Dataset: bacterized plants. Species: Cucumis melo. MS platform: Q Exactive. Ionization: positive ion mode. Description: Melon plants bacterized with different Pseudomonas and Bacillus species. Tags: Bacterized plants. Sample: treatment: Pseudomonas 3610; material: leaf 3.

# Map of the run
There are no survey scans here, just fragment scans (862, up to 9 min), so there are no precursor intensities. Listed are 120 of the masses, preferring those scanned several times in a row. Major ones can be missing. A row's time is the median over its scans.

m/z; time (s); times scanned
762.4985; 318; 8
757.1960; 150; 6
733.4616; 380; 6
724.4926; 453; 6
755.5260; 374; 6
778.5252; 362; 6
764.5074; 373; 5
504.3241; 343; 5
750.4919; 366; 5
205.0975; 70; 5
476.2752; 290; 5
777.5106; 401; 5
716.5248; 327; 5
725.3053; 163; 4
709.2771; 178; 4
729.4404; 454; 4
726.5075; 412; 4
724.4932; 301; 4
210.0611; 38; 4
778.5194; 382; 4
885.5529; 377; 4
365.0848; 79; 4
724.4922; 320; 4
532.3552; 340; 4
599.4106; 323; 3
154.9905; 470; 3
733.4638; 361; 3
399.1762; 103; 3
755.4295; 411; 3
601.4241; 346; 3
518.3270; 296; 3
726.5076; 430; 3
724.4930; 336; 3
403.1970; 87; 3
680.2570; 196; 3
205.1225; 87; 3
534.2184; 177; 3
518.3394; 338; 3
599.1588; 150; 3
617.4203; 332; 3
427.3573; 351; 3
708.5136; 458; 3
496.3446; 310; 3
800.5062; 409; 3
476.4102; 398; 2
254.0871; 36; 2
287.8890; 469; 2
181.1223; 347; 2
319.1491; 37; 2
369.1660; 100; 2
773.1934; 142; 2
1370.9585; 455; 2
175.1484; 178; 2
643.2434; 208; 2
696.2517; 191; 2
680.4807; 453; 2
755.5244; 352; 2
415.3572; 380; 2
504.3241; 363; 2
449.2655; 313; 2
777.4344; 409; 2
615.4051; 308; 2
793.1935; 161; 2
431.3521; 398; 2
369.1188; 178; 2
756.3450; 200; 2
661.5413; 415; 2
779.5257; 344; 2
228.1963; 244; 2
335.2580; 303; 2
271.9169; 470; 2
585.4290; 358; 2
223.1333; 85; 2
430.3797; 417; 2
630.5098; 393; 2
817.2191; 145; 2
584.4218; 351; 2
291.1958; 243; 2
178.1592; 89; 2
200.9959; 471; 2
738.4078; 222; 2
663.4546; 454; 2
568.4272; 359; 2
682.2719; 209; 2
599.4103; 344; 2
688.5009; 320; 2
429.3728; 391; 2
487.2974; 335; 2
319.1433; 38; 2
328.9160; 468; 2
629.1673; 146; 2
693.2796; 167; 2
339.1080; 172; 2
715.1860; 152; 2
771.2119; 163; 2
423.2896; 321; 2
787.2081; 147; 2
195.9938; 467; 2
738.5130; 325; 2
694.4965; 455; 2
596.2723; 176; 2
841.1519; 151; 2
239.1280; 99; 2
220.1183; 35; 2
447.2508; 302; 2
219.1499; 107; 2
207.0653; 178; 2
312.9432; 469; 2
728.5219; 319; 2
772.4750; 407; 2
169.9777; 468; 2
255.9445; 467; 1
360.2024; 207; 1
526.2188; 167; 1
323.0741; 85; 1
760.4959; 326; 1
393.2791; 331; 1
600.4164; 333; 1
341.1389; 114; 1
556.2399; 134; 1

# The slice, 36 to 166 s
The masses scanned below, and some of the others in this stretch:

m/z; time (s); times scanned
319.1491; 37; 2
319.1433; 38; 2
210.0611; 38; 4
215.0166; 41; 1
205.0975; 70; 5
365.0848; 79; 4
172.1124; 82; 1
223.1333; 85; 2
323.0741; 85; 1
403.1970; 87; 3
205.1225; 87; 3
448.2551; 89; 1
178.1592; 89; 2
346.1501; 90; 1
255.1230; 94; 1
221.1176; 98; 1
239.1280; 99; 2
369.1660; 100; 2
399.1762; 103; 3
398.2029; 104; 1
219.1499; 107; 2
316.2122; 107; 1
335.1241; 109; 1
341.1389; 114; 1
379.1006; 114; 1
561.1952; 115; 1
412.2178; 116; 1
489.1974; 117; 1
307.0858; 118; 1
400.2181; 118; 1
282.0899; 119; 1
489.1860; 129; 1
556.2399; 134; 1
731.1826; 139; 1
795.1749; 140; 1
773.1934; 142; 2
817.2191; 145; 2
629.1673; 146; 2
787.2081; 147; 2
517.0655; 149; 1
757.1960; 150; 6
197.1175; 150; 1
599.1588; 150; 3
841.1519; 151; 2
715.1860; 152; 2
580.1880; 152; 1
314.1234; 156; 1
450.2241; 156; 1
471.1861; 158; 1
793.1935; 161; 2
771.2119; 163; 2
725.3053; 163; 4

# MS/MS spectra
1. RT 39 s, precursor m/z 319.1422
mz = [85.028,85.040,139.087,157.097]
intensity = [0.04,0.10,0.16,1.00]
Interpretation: By mass alone: 157.097 C7H13N2O2+, 139.087 C7H11N2O+, 85.040 C3H5N2O+. Formula candidates: C13H24N2O5P+ 0.08. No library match.

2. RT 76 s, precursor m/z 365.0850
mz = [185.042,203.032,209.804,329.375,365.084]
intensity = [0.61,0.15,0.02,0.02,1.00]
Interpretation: Tentatively Caffeic acid hexoside, O=C(C=Cc1ccc(O)c(O)c1)OC1OC(CO)C(O)C(O)C1O or a related isomer (C15H18O9, [M+Na]+). Estimated probability 0.57.
Peaks:
m/z 365.084 C15H18NaO9+ precursor
m/z 203.032 C9H8NaO4+
m/z 185.042 C6H10NaO5+
Possible structures for C15H18O9 [M+Na]+ (probability):
Caffeic acid hexoside, O=C(C=Cc1ccc(O)c(O)c1)OC1OC(CO)C(O)C(O)C1O 0.26
Glucocaffeic acid, O=C(O)C=Cc1ccc(OC2OC(CO)C(O)C(O)C2O)c(O)c1 0.07
Caffeic acid 3-glucoside, O=C(O)C=Cc1ccc(O)c(OC2OC(CO)C(O)C(O)C2O)c1 0.04
O=C(O)C(=Cc1ccc(O)cc1)OC1OC(CO)C(O)C(O)C1O 0.03
none of these 0.60

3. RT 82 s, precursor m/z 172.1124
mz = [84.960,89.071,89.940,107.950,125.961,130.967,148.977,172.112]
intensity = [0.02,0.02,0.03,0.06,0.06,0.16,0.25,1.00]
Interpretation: Reads as inorganic or metal-containing ion. Estimated probability 0.80.

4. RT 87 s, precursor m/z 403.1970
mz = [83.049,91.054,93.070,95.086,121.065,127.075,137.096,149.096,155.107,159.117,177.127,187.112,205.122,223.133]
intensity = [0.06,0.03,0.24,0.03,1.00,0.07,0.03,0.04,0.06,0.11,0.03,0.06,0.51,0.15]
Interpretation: Ion C19H31O9+, likely [M+H]+ of C19H30O9; structure open. Estimated probability 0.84.
Peaks:
m/z 223.133 C13H19O3+
m/z 205.122 C13H17O2+
m/z 187.112 C13H15O+
m/z 159.117 C12H15+
m/z 155.107 C9H15O2+
m/z 127.075 C7H11O2+
m/z 121.065 C8H9O+
m/z 93.070 C7H9+
m/z 83.049 C5H7O+

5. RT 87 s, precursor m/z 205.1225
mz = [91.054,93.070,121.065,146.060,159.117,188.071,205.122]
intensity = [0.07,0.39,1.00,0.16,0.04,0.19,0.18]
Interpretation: Ion formula C13H17O2+; adduct and structure open. This scan alone may not settle the call. Estimated probability 0.98.
Peaks:
m/z 205.122 C13H17O2+ precursor
m/z 121.065 C8H9O+
m/z 93.070 C7H9+
m/z 91.054 C7H7+

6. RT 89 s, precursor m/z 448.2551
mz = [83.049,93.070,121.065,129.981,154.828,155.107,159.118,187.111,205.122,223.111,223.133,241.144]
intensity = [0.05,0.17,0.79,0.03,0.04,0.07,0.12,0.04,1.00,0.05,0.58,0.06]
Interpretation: Best ion formula, uncertain: C21H38NO9+. Estimated probability 0.60.
Peaks:
m/z 241.144 C13H21O4+
m/z 223.133 C13H19O3+
m/z 223.111 C16H15O+
m/z 205.122 C13H17O2+
m/z 159.118 C12H15+
m/z 155.107 C9H15O2+
m/z 121.065 C8H9O+
m/z 93.070 C7H9+
m/z 83.049 C5H7O+

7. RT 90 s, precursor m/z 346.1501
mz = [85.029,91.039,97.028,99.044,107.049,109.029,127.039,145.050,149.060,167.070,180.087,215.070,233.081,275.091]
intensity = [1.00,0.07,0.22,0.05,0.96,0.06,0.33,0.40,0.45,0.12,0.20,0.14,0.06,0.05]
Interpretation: Tentatively O=C(O)CCc1ccc(OC2OC(CO)C(O)C(O)C2O)cc1 or a related isomer (C15H20O8, [M+NH4]+). Estimated probability 0.59. Class: Organooxygen compounds.
Peaks:
m/z 275.091 C15H15O5+
m/z 233.081 C13H13O4+
m/z 215.070 C13H11O3+
m/z 180.087 C6H14NO5+
m/z 167.070 C9H11O3+
m/z 149.060 C9H9O2+
m/z 145.050 C6H9O4+
m/z 127.039 C6H7O3+
m/z 109.029 C6H5O2+
m/z 107.049 C7H7O+
m/z 99.044 C5H7O2+
m/z 97.028 C5H5O2+
m/z 91.039 C3H7O3+
m/z 85.029 C4H5O2+

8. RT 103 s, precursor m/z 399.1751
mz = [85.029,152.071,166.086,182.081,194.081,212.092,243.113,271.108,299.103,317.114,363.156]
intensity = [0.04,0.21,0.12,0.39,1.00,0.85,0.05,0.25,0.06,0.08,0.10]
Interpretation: Best ion formula, uncertain: C18H27N2O8+. Estimated probability 0.84.
Peaks:
m/z 363.156 C18H23N2O6+
m/z 317.114 C16H17N2O5+
m/z 299.103 C16H15N2O4+
m/z 271.108 C15H15N2O3+
m/z 212.092 C10H14NO4+
m/z 194.081 C10H12NO3+
m/z 182.081 C9H12NO3+
m/z 166.086 C9H12NO2+
m/z 152.071 C8H10NO2+

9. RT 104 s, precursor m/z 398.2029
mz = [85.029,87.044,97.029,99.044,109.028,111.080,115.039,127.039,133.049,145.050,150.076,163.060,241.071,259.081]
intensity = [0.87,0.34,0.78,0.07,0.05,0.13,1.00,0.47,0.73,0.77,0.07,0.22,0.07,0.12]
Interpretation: Tentatively 3-Methyl-3-butenyl apiosyl-(1->6)-glucoside, C=C(C)CCOC1OC(COC2OCC(O)(CO)C2O)C(O)C(O)C1O or a related isomer (C16H28O10, [M+NH4]+). Estimated probability 0.50.
Peaks:
m/z 163.060 C6H11O5+
m/z 150.076 C5H12NO4+
m/z 145.050 C6H9O4+
m/z 133.049 C5H9O4+
m/z 127.039 C6H7O3+
m/z 115.039 C5H7O3+
m/z 111.080 C7H11O+
m/z 109.028 C6H5O2+
m/z 99.044 C5H7O2+
m/z 97.029 C5H5O2+
m/z 87.044 C4H7O2+
m/z 85.029 C4H5O2+
Possible structures for C16H28O10 [M+NH4]+ (probability):
3-Methyl-3-butenyl apiosyl-(1->6)-glucoside, C=C(C)CCOC1OC(COC2OCC(O)(CO)C2O)C(O)C(O)C1O 0.10
none of these 0.90

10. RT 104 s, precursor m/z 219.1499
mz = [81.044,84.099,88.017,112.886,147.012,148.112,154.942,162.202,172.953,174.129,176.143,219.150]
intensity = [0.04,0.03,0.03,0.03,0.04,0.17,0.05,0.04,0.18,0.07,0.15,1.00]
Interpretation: Best ion formula, uncertain: C13H19N2O+. This scan alone may not settle the call. Estimated probability 0.77.
Peaks:
m/z 219.150 C13H19N2O+ precursor
m/z 176.143 C12H18N+
m/z 174.129 C12H16N+
m/z 148.112 C10H14N+
m/z 81.044 C4H5N2+

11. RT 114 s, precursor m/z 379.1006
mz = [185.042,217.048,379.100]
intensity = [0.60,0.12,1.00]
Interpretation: Tentatively Feruloyl Hexoside, COc1cc(C=CC(=O)OC2OC(CO)C(O)C(O)C2O)ccc1O or a related isomer (C16H20O9, [M+Na]+). Estimated probability 0.61.
Peaks:
m/z 379.100 C16H20NaO9+ precursor
m/z 217.048 C10H10NaO4+
m/z 185.042 C6H10NaO5+
Possible structures for C16H20O9 [M+Na]+ (probability):
Feruloyl Hexoside, COc1cc(C=CC(=O)OC2OC(CO)C(O)C(O)C2O)ccc1O 0.12
COc1cc(C=CC(=O)O)ccc1OC1OC(CO)C(O)C(O)C1O 0.05
none of these 0.83

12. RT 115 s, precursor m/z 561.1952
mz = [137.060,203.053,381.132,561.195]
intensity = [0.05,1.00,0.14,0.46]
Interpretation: Likely Tanegoside (Not validated), COc1cc(C2OCC(C(OC3OC(CO)C(O)C(O)C3O)c3ccc(O)c(OC)c3)C2CO)ccc1O or a close isomer (C26H34O12, [M+Na]+). Estimated probability 0.86. Class: Lignan glycosides.
Peaks:
m/z 561.195 C26H34NaO12+ precursor
m/z 381.132 C20H22NaO6+
m/z 203.053 C6H12NaO6+
m/z 137.060 C8H9O2+
Possible structures for C26H34O12 [M+Na]+ (probability):
Tanegoside (Not validated), COc1cc(C2OCC(C(OC3OC(CO)C(O)C(O)C3O)c3ccc(O)c(OC)c3)C2CO)ccc1O 0.18
none of these 0.82

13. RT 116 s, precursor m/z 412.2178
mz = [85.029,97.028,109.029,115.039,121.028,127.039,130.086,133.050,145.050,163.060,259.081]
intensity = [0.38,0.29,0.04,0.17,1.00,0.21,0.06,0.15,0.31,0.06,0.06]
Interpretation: Tentatively 3-Hexenylvicianoside, CCC=CCCOC1OC(COC2OCC(O)C(O)C2O)C(O)C(O)C1O or a related isomer (C17H30O10, [M+NH4]+). Estimated probability 0.61.
Peaks:
m/z 163.060 C6H11O5+
m/z 145.050 C6H9O4+
m/z 133.050 C5H9O4+
m/z 127.039 C6H7O3+
m/z 121.028 C7H5O2+
m/z 115.039 C5H7O3+
m/z 109.029 C6H5O2+
m/z 97.028 C5H5O2+
m/z 85.029 C4H5O2+

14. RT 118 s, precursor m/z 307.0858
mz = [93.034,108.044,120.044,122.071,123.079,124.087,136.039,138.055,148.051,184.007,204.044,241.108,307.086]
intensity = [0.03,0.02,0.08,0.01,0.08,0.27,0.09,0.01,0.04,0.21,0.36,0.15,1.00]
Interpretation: Likely Cc1cc(C)nc(NS(=O)(=O)c2ccc(NC=O)cc2)n1 (C13H14N4O3S, [M+H]+). Estimated probability 0.73. Class: Benzene and substituted derivatives.
Peaks:
m/z 307.086 C13H15N4O3S+ precursor
m/z 241.108 C13H13N4O+
m/z 204.044 C6H10N3O3S+
m/z 184.007 C7H6NO3S+ (piece *S(=O)(=O)c1ccc(NC=O)cc1)
m/z 148.051 C7H6N3O+
m/z 138.055 C7H8NO2+
m/z 136.039 C7H6NO2+
m/z 124.087 C6H10N3+ (piece *Nc1nc(C)cc(C)n1)
m/z 123.079 C6H9N3+•
m/z 120.044 C7H6NO+ (piece *c1ccc(NC=O)cc1)
m/z 108.044 C6H6NO+
m/z 93.034 C6H5O+
Possible structures for C13H14N4O3S [M+H]+ (probability):
Cc1cc(C)nc(NS(=O)(=O)c2ccc(NC=O)cc2)n1 0.73
none of these 0.27

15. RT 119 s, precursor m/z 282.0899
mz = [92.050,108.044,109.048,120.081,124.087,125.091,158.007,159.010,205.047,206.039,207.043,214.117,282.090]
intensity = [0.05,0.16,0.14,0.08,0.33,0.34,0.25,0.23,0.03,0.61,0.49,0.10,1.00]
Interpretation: By mass alone: 124.087 C6H10N3+, 120.081 C8H10N+, 108.044 C6H6NO+, 92.050 C6H6N+. No confident formula. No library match.

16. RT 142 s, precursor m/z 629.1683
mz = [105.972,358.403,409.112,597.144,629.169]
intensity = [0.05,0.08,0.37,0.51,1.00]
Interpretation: Best ion formula, uncertain: C25H34NaO17+. This scan alone may not settle the call. Estimated probability 0.78.
Peaks:
m/z 629.169 C25H34NaO17+ precursor
m/z 597.144 C24H30NaO16+
m/z 409.112 C19H21O10+

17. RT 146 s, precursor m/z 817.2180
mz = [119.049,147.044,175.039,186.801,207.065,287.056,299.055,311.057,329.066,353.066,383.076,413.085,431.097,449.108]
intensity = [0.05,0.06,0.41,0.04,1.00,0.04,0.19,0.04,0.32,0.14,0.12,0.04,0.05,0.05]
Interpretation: Tentatively 7-O-(6-sinapoylglucosyl)isoorientin, COc1cc(C=CC(=O)OCC2OC(Oc3cc4oc(-c5ccc(O)c(O)c5)cc(=O)c4c(O)c3C3OC(CO)C(O)C(O)C3O)C(O)C(O)C2O)cc(OC)c1O or a related isomer (C38H40O20, [M+H]+). Estimated probability 0.53. Class: Flavonoids.
Peaks:
m/z 449.108 C21H21O11+
m/z 431.097 C21H19O10+
m/z 383.076 C20H15O8+
m/z 353.066 C19H13O7+
m/z 329.066 C17H13O7+
m/z 299.055 C16H11O6+
m/z 207.065 C11H11O4+
m/z 175.039 C10H7O3+
m/z 147.044 C9H7O2+
m/z 119.049 C8H7O+
Possible structures for C38H40O20 [M+H]+ (probability):
7-O-(6-sinapoylglucosyl)isoorientin, COc1cc(C=CC(=O)OCC2OC(Oc3cc4oc(-c5ccc(O)c(O)c5)cc(=O)c4c(O)c3C3OC(CO)C(O)C(O)C3O)C(O)C(O)C2O)cc(OC)c1O 0.27
none of these 0.73

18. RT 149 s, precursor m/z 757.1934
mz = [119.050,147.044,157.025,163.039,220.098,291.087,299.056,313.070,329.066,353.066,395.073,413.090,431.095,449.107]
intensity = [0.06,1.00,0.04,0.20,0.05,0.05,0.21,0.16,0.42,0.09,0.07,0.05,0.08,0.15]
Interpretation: Formula candidates: C31H37N2O20+ 0.65. If C31H37N2O20+: peaks explained: 449.107 C21H21O11+, 431.095 C16H19N2O12+, 395.073 C16H15N2O10+, 353.066 C19H13O7+, 329.066 C17H13O7+, 313.070 C17H13O6+, 299.056 C16H11O6+, 291.087 C15H15O6+, 163.039 C9H7O3+, 157.025 C5H5N2O4+, 147.044 C9H7O2+, 119.050 C8H7O+. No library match.

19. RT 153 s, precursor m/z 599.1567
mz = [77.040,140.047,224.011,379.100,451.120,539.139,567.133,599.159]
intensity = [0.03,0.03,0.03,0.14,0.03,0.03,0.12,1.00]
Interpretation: Ion C24H32NaO16+, likely [M+Na]+ of C24H32O16; structure open. This scan alone may not settle the call. Estimated probability 0.75.
Peaks:
m/z 599.159 C24H32NaO16+ precursor
m/z 567.133 C23H28NaO15+
m/z 539.139 C24H27O14+
m/z 451.120 C19H24NaO11+
m/z 379.100 C16H20NaO9+
m/z 140.047 C7H8O3+•

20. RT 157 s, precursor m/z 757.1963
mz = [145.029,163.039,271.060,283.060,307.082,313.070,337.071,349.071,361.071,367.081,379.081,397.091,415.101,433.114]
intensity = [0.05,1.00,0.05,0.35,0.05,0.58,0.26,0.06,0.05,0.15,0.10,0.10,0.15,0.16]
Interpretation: Tentatively O=C(C=Cc1ccc(O)c(O)c1)OCC1OC(OC2C(c3c(O)cc4oc(-c5ccc(O)cc5)cc(=O)c4c3O)OC(CO)C(O)C2O)C(O)C(O)C1O or a related isomer (C36H36O18, [M+H]+). Estimated probability 0.53. Class: Flavonoids.
Peaks:
m/z 433.114 C21H21O10+
m/z 415.101 C21H19O9+
m/z 397.091 C21H17O8+
m/z 379.081 C21H15O7+
m/z 367.081 C20H15O7+
m/z 361.071 C21H13O6+
m/z 349.071 C20H13O6+
m/z 337.071 C19H13O6+
m/z 313.070 C17H13O6+
m/z 307.082 C15H15O7+
m/z 283.060 C16H11O5+
m/z 271.060 C15H11O5+
m/z 163.039 C9H7O3+
m/z 145.029 C9H5O2+
Possible structures for C36H36O18 [M+H]+ (probability):
O=C(C=Cc1ccc(O)c(O)c1)OCC1OC(OC2C(c3c(O)cc4oc(-c5ccc(O)cc5)cc(=O)c4c3O)OC(CO)C(O)C2O)C(O)C(O)C1O 0.23
Isovitexin 7-O-(6'''-caffeoyl)-glucopyranoside, O=C(C=Cc1ccc(O)c(O)c1)OCC1OC(Oc2cc3oc(-c4ccc(O)cc4)cc(=O)c3c(O)c2C2OC(CO)C(O)C(O)C2O)C(O)C(O)C1O 0.08
none of these 0.69

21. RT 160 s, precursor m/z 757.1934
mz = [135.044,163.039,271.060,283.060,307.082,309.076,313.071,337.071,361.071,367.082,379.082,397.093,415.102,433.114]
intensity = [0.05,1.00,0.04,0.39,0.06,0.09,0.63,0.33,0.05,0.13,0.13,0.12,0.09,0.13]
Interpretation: Formula candidates: C31H37N2O20+ 0.59; C34H38NaO18+ 0.09. If C31H37N2O20+: fragments: 433.114 C21H21O10+, 415.102 C21H19O9+, 379.082 C21H15O7+, 367.082 C20H15O7+, 361.071 C21H13O6+, 337.071 C19H13O6+, 313.071 C17H13O6+, 309.076 C18H13O5+, 307.082 C15H15O7+, 283.060 C16H11O5+, 163.039 C9H7O3+, 135.044 C8H7O2+. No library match.

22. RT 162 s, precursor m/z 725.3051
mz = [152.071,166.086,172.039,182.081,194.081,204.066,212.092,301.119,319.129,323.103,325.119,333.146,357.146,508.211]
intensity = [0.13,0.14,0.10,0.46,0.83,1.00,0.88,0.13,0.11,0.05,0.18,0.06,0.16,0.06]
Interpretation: By mass alone: 166.086 C9H12NO2+, 152.071 C8H10NO2+. No confident formula. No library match.

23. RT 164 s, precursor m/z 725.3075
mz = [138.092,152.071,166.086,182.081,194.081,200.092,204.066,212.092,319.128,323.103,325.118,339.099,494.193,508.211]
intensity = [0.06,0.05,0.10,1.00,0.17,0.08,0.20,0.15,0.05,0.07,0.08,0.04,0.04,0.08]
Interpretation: By mass alone: 152.071 C8H10NO2+, 138.092 C8H12NO+. Formula candidates: C41H45N2O10+ 0.28. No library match.

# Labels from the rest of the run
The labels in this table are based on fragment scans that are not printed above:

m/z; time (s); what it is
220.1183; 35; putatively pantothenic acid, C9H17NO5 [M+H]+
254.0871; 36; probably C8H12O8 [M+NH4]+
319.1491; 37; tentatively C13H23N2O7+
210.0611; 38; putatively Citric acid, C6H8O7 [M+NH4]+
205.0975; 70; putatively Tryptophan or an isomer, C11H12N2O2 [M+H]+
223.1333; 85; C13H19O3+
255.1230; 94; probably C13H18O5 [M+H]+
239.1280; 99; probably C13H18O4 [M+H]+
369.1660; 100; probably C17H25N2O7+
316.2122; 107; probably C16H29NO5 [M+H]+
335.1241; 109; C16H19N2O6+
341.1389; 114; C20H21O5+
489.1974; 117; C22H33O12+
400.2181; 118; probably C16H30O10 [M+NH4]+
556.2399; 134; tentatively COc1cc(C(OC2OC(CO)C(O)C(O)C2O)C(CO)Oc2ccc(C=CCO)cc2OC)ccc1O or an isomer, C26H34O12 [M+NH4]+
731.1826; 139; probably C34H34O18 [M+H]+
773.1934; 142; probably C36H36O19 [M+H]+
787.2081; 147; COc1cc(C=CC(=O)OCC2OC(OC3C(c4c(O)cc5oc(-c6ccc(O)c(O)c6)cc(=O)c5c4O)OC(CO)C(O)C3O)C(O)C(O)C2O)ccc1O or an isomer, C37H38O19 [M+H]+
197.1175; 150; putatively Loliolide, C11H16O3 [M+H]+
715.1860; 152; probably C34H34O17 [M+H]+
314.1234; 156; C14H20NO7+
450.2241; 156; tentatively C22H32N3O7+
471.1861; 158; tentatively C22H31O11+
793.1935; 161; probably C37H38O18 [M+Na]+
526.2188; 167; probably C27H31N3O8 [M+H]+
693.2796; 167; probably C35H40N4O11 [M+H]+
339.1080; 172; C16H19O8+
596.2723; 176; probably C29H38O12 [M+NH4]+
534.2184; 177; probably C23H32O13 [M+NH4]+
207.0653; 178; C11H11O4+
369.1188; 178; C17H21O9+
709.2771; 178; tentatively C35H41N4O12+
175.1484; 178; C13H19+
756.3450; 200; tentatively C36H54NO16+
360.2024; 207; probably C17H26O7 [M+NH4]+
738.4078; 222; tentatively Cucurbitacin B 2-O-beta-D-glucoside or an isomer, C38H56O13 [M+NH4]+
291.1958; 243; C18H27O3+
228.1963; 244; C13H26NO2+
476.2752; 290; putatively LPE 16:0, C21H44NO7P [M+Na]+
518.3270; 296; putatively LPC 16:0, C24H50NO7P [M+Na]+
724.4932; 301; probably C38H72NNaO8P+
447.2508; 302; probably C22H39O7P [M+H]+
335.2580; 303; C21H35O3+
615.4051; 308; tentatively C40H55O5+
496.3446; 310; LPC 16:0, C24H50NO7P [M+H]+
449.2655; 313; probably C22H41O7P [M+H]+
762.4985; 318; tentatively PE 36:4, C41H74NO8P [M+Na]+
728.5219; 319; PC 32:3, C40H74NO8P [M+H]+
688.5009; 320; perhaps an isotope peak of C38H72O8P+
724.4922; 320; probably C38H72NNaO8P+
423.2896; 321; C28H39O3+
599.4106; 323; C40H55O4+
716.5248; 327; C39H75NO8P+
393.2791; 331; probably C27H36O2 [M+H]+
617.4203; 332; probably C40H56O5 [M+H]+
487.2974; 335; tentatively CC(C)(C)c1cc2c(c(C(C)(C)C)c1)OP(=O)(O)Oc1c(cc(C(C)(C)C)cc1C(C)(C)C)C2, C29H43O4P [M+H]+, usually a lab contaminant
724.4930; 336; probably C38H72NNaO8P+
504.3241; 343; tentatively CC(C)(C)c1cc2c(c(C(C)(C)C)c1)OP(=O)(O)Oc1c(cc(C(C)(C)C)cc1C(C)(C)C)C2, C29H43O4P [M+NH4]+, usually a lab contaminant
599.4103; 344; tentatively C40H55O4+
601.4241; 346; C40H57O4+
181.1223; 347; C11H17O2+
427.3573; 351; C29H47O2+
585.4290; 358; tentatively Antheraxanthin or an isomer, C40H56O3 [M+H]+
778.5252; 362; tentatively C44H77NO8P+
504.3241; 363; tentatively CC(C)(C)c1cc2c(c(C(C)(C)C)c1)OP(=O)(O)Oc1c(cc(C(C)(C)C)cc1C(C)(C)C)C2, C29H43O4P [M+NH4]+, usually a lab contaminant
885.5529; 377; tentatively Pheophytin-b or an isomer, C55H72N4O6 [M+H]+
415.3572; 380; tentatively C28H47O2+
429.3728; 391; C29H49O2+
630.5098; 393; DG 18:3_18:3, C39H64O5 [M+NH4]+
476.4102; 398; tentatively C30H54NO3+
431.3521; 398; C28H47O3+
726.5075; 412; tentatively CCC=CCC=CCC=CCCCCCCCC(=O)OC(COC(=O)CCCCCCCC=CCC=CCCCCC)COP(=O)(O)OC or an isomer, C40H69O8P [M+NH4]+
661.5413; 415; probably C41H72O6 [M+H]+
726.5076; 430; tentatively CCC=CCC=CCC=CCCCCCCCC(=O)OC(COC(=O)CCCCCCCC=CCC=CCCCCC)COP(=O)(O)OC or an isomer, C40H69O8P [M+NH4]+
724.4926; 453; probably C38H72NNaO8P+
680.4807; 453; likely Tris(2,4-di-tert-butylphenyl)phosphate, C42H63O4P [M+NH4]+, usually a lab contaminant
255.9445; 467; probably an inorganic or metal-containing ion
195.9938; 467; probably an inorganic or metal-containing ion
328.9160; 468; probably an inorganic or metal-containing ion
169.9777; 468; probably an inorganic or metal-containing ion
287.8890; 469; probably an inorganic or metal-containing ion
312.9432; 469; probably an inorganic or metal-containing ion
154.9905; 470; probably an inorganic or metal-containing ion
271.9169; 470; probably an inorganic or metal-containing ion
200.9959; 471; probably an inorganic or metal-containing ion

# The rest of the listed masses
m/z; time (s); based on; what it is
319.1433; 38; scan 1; no label
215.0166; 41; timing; probably [M+Na]+ of the molecule that gives 210.0611 (putatively Citric acid)
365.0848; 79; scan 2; tentatively Caffeic acid hexoside or an isomer, C15H18O9 [M+Na]+
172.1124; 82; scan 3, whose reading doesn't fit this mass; no label
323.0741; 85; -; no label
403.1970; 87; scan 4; probably C19H30O9 [M+H]+
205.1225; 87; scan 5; probably C13H17O2+
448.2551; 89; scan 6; tentatively C21H38NO9+
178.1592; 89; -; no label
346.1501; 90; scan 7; tentatively O=C(O)CCc1ccc(OC2OC(CO)C(O)C(O)C2O)cc1 or an isomer, C15H20O8 [M+NH4]+
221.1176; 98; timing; probably [M+H-H2O]+ of the molecule that gives 239.1280 (C13H18O4)
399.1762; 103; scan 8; tentatively C18H27N2O8+
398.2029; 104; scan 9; tentatively 3-Methyl-3-butenyl apiosyl-(1->6)-glucoside or an isomer, C16H28O10 [M+NH4]+
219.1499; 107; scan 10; tentatively C13H19N2O+
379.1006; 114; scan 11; tentatively Feruloyl Hexoside or an isomer, C16H20O9 [M+Na]+
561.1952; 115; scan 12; likely Tanegoside (Not validated) or an isomer, C26H34O12 [M+Na]+
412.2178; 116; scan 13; tentatively 3-Hexenylvicianoside or an isomer, C17H30O10 [M+NH4]+
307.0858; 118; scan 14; likely Cc1cc(C)nc(NS(=O)(=O)c2ccc(NC=O)cc2)n1, C13H14N4O3S [M+H]+
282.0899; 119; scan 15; no label
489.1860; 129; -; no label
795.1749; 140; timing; probably [M+Na]+ of the molecule that gives 773.1934 (C36H36O19)
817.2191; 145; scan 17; tentatively 7-O-(6-sinapoylglucosyl)isoorientin or an isomer, C38H40O20 [M+H]+
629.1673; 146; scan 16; tentatively C25H34NaO17+
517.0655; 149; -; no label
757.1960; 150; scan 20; tentatively O=C(C=Cc1ccc(O)c(O)c1)OCC1OC(OC2C(c3c(O)cc4oc(-c5ccc(O)cc5)cc(=O)c4c3O)OC(CO)C(O)C2O)C(O)C(O)C1O or an isomer, C36H36O18 [M+H]+
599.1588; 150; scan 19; probably C24H32O16 [M+Na]+
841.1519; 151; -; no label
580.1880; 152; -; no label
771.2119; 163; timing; probably [M+H]+ of the molecule that gives 793.1935 (C37H38O18)
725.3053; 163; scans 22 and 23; no label
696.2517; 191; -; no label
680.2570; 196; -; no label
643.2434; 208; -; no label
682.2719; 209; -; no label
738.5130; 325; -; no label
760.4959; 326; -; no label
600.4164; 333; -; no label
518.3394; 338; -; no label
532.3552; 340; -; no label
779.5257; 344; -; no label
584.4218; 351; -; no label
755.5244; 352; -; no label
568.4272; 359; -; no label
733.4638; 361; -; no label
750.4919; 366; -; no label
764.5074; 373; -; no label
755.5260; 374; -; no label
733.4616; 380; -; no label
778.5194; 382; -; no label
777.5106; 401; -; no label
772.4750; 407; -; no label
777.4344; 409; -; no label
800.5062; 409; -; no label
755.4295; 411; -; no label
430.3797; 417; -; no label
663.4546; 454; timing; probably [M+H]+ of the molecule that gives 680.4807 (likely Tris(2,4-di-tert-butylphenyl)phosphate), usually a lab contaminant
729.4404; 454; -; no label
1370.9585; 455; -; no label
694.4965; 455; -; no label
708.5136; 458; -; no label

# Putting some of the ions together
- At 38 s, 2 masses probably come from one molecule, putatively Citric acid (C6H8O7): 210.0611 [M+NH4]+ and 215.0166 [M+Na]+.
- At 99 s, 2 masses probably come from one molecule, C13H18O4: 239.1280 [M+H]+ and 221.1176 [M+H-H2O]+.
- At 142 s, 2 masses probably come from one molecule, C36H36O19: 773.1934 [M+H]+ and 795.1749 [M+Na]+.
- At 161 s, 2 masses probably come from one molecule, C37H38O18: 793.1935 [M+Na]+ and 771.2119 [M+H]+.
- At 453 s, 2 masses probably come from one molecule, likely Tris(2,4-di-tert-butylphenyl)phosphate (C42H63O4P), usually a lab contaminant: 680.4807 [M+NH4]+ and 663.4546 [M+H]+.